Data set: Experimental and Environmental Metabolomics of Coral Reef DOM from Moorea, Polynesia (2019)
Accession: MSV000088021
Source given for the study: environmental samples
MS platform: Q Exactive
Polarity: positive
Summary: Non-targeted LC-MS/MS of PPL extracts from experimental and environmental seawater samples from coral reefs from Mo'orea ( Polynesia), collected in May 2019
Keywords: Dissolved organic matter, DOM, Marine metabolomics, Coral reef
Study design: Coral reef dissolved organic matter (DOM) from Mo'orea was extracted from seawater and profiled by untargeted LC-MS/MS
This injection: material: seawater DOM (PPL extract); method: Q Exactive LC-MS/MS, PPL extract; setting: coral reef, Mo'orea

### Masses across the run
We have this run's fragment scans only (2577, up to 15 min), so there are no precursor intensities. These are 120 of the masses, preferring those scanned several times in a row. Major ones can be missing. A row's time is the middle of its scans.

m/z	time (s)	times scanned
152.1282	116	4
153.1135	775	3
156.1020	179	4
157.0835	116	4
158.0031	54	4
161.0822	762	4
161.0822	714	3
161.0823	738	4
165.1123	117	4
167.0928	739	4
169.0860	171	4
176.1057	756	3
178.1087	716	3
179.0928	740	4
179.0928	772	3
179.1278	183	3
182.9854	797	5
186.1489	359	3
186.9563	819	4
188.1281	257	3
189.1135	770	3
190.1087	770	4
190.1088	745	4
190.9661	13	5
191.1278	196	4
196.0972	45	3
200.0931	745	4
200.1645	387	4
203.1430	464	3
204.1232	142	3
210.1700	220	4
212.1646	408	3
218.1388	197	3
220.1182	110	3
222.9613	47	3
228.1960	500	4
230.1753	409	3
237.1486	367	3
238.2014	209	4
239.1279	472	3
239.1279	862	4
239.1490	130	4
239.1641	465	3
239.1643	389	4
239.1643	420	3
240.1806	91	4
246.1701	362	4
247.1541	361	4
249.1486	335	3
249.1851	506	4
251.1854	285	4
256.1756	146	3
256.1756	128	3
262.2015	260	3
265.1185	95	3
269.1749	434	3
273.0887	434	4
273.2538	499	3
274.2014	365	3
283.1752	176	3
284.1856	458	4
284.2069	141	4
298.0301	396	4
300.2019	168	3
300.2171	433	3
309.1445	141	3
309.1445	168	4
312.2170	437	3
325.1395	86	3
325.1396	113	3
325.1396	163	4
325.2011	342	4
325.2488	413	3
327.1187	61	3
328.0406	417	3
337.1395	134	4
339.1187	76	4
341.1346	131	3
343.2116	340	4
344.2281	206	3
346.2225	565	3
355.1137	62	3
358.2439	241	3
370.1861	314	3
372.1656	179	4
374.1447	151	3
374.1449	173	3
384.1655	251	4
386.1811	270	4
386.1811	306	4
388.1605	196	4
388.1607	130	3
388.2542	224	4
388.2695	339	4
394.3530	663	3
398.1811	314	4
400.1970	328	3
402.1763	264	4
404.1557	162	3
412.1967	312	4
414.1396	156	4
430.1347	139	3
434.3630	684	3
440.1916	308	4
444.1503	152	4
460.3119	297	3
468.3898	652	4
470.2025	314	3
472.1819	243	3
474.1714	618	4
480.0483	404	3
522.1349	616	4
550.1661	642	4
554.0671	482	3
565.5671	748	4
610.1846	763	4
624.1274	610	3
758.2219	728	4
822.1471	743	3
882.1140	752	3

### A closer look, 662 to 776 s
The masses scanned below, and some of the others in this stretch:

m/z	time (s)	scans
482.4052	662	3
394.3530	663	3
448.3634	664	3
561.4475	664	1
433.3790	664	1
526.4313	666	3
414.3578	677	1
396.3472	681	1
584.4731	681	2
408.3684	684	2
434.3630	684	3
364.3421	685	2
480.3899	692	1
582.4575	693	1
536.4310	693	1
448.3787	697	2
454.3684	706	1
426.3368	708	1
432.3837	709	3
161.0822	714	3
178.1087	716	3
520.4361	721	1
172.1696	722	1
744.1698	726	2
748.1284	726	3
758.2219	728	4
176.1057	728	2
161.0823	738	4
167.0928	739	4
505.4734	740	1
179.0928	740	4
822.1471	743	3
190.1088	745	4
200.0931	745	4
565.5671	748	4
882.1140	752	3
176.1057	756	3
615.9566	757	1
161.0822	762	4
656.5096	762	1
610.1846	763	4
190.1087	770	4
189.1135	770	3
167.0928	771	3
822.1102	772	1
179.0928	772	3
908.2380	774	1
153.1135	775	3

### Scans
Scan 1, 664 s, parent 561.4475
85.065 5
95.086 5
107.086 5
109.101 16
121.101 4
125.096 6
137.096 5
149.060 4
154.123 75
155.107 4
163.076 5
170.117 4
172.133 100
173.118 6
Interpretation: Candidate ion formulas, none certain: C30H61N2O7+, score 0.85. If C30H61N2O7+: assigned product ions: 173.118 C9H17O3+, 172.133 C9H18NO2+, 170.117 C9H16NO2+, 163.076 C10H11O2+, 155.107 C9H15O2+, 154.123 C9H16NO+, 149.060 C9H9O2+, 137.096 C9H13O+, 125.096 C8H13O+, 121.101 C9H13+, 109.101 C8H13+, 107.086 C8H11+, 95.086 C7H11+, 85.065 C5H9O+.

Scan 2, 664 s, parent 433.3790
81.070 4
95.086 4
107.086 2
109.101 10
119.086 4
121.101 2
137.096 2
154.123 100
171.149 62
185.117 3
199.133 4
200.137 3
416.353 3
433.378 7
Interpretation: Ion formula C27H49N2O2+; adduct and structure open.
Peaks:
  109.101 = C8H13+
  154.123 = C9H16NO+
  171.149 = C9H19N2O+
  433.378 = C27H49N2O2+ (precursor)

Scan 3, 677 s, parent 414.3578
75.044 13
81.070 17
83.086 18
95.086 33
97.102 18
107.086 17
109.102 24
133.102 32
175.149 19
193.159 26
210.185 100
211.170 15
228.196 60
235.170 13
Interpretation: Tentative composition C24H48NO4+.
Peaks:
  75.044 = C3H7O2+
  81.070 = C6H9+
  83.086 = C6H11+
  95.086 = C7H11+
  97.102 = C7H13+
  107.086 = C8H11+
  109.102 = C8H13+
  133.102 = C10H13+
  175.149 = C13H19+
  193.159 = C13H21O+
  210.185 = C13H24NO+
  211.170 = C13H23O2+
  228.196 = C13H26NO2+

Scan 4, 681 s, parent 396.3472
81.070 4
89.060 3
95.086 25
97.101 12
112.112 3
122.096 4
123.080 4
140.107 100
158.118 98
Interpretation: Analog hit: GABA-C16:0 | CCCCCCCCCCCCCCCC(=O)NCCCC(=O)O | [M+H]+ | delta +54.0470 | +C4H6. So [M+H]+ of C24H45NO3. Treat the relationship as a lead only.
Peaks:
  81.070 = C6H9+
  95.086 = C7H11+
  97.101 = C7H13+
  140.107 = C8H14NO+
  158.118 = C8H16NO2+

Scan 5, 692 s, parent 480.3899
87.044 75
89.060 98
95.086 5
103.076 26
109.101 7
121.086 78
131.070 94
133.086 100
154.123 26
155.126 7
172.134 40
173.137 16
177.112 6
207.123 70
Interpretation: Ion formula C25H54NO7+; adduct and structure open.
Peaks:
  87.044 = C4H7O2+
  95.086 = C7H11+
  103.076 = C5H11O2+
  109.101 = C8H13+
  121.086 = C5H13O3+
  131.070 = C6H11O3+
  154.123 = C9H16NO+
  172.134 = C9H18NO2+
  207.123 = C9H19O5+

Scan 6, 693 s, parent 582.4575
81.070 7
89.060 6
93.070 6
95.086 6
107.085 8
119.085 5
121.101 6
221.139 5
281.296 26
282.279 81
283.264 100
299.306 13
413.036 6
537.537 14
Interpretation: Ion formula C30H64NO9+; adduct and structure open.
Peaks:
  81.070 = C6H9+
  89.060 = C4H9O2+
  93.070 = C7H9+
  95.086 = C7H11+
  107.085 = C8H11+
  119.085 = C9H11+
  121.101 = C9H13+
  221.139 = C10H21O5+
  282.279 = C18H36NO+
  283.264 = C18H35O2+

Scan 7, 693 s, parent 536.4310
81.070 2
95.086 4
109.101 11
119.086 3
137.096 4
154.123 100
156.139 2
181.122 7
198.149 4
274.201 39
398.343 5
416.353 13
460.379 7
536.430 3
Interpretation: Ion formula C32H58NO5+; adduct and structure open.
Peaks:
  109.101 = C8H13+
  154.123 = C9H16NO+
  181.122 = C11H17O2+
  198.149 = C11H20NO2+
  274.201 = C14H28NO4+
  416.353 = C27H46NO2+
  460.379 = C29H50NO3+ loss of C3H8O2
  536.430 = C32H58NO5+ (precursor)

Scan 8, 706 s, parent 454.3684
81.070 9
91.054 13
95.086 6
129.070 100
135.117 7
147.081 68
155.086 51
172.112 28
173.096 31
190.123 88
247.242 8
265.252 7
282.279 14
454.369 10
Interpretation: Tentative composition C30H48NO2+.
Peaks:
  81.070 = C6H9+
  91.054 = C7H7+
  95.086 = C7H11+
  129.070 = C10H9+
  135.117 = C10H15+
  147.081 = C10H11O+
  155.086 = C12H11+
  172.112 = C12H14N+
  173.096 = C12H13O+
  190.123 = C12H16NO+
  247.242 = C18H31+
  265.252 = C18H33O+
  282.279 = C18H36NO+
  454.369 = C30H48NO2+ (precursor)

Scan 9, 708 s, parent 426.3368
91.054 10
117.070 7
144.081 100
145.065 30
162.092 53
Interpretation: Ion formula C28H44NO2+; adduct and structure open.
Peaks:
  91.054 = C7H7+
  117.070 = C9H9+
  144.081 = C10H10N+
  145.065 = C10H9O+
  162.092 = C10H12NO+

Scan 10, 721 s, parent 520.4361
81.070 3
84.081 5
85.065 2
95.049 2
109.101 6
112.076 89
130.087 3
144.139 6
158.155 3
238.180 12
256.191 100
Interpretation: Tentative composition C32H58NO4+.
Peaks:
  84.081 = C5H10N+
  109.101 = C8H13+
  112.076 = C6H10NO+
  144.139 = C8H18NO+
  238.180 = C14H24NO2+
  256.191 = C14H26NO3+

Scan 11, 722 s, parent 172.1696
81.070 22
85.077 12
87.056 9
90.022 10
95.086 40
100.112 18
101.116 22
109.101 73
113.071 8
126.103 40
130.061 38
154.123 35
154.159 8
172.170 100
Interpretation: C10H22NO+; most likely C10H21NO as [M+H]+. No structure assigned.

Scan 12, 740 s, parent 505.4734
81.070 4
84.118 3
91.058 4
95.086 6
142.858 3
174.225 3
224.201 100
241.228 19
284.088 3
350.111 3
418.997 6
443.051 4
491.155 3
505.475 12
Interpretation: Candidate ion formulas, none certain: C32H61N2O2+, score 0.66. If C32H61N2O2+: assigned ions: 241.228 C14H29N2O+, 224.201 C14H26NO+, 95.086 C7H11+, 81.070 C6H9+.

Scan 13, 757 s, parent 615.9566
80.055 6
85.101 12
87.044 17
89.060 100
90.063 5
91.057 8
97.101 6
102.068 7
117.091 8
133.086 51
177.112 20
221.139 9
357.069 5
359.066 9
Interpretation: Low-mass fragments fit 133.086 C6H13O3+, 117.091 C6H13O2+, 97.101 C7H13+, 89.060 C4H9O2+, 87.044 C4H7O2+, 85.101 C6H13+.

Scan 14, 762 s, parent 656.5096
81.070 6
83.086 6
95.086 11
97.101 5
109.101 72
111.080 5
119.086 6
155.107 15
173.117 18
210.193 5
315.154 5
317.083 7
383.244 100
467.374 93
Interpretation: Ion formula C37H70NO8+; adduct and structure open. Class: Glycerolipids.
Peaks:
  81.070 = C6H9+
  83.086 = C6H11+
  95.086 = C7H11+
  97.101 = C7H13+
  109.101 = C8H13+
  111.080 = C7H11O+
  119.086 = C9H11+
  155.107 = C9H15O2+
  173.117 = C9H17O3+
  383.244 = C21H35O6+
  467.374 = C28H51O5+

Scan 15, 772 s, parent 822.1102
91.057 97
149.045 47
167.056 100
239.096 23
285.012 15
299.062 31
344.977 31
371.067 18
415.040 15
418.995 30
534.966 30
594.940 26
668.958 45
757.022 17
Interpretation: Low-mass fragments fit 149.045 C5H9O5+.

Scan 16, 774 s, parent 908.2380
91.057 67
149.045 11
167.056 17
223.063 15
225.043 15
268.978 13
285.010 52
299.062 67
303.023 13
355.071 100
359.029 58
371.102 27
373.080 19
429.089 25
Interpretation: Likely siloxane background ion.

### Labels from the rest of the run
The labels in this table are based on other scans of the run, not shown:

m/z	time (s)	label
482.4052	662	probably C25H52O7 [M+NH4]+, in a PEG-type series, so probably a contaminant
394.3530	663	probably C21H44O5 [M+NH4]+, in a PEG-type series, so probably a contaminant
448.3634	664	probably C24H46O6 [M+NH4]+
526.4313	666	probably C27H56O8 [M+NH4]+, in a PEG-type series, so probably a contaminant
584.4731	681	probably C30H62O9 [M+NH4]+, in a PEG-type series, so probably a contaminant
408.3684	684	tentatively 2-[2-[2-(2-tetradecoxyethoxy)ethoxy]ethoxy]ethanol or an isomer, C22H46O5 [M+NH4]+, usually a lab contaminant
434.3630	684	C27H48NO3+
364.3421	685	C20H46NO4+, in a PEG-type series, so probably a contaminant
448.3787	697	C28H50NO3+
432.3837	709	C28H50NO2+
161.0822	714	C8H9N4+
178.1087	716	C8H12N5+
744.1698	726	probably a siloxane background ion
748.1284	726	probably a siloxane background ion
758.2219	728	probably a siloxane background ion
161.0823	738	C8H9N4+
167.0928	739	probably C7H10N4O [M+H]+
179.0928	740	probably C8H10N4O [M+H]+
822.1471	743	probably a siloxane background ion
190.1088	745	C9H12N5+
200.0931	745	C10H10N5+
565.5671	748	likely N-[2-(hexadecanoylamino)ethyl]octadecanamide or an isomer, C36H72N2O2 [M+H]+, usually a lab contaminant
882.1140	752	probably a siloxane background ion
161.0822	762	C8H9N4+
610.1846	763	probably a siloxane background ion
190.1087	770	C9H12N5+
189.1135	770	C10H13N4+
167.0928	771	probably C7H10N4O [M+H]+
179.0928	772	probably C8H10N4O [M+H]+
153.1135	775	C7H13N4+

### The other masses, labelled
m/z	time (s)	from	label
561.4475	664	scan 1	unknown
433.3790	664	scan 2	C27H49N2O2+
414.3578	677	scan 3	tentatively C24H48NO4+
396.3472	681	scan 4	probably C24H45NO3 [M+H]+
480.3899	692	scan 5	C25H54NO7+
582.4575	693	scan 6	C30H64NO9+
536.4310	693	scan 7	C32H58NO5+
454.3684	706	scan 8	tentatively C30H48NO2+
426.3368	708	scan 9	C28H44NO2+
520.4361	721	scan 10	tentatively C32H58NO4+
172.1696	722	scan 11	probably C10H21NO [M+H]+
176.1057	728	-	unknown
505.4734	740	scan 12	unknown
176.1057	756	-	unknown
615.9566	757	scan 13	unknown
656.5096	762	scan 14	C37H70NO8+
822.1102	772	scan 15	unknown
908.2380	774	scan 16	probably a siloxane background ion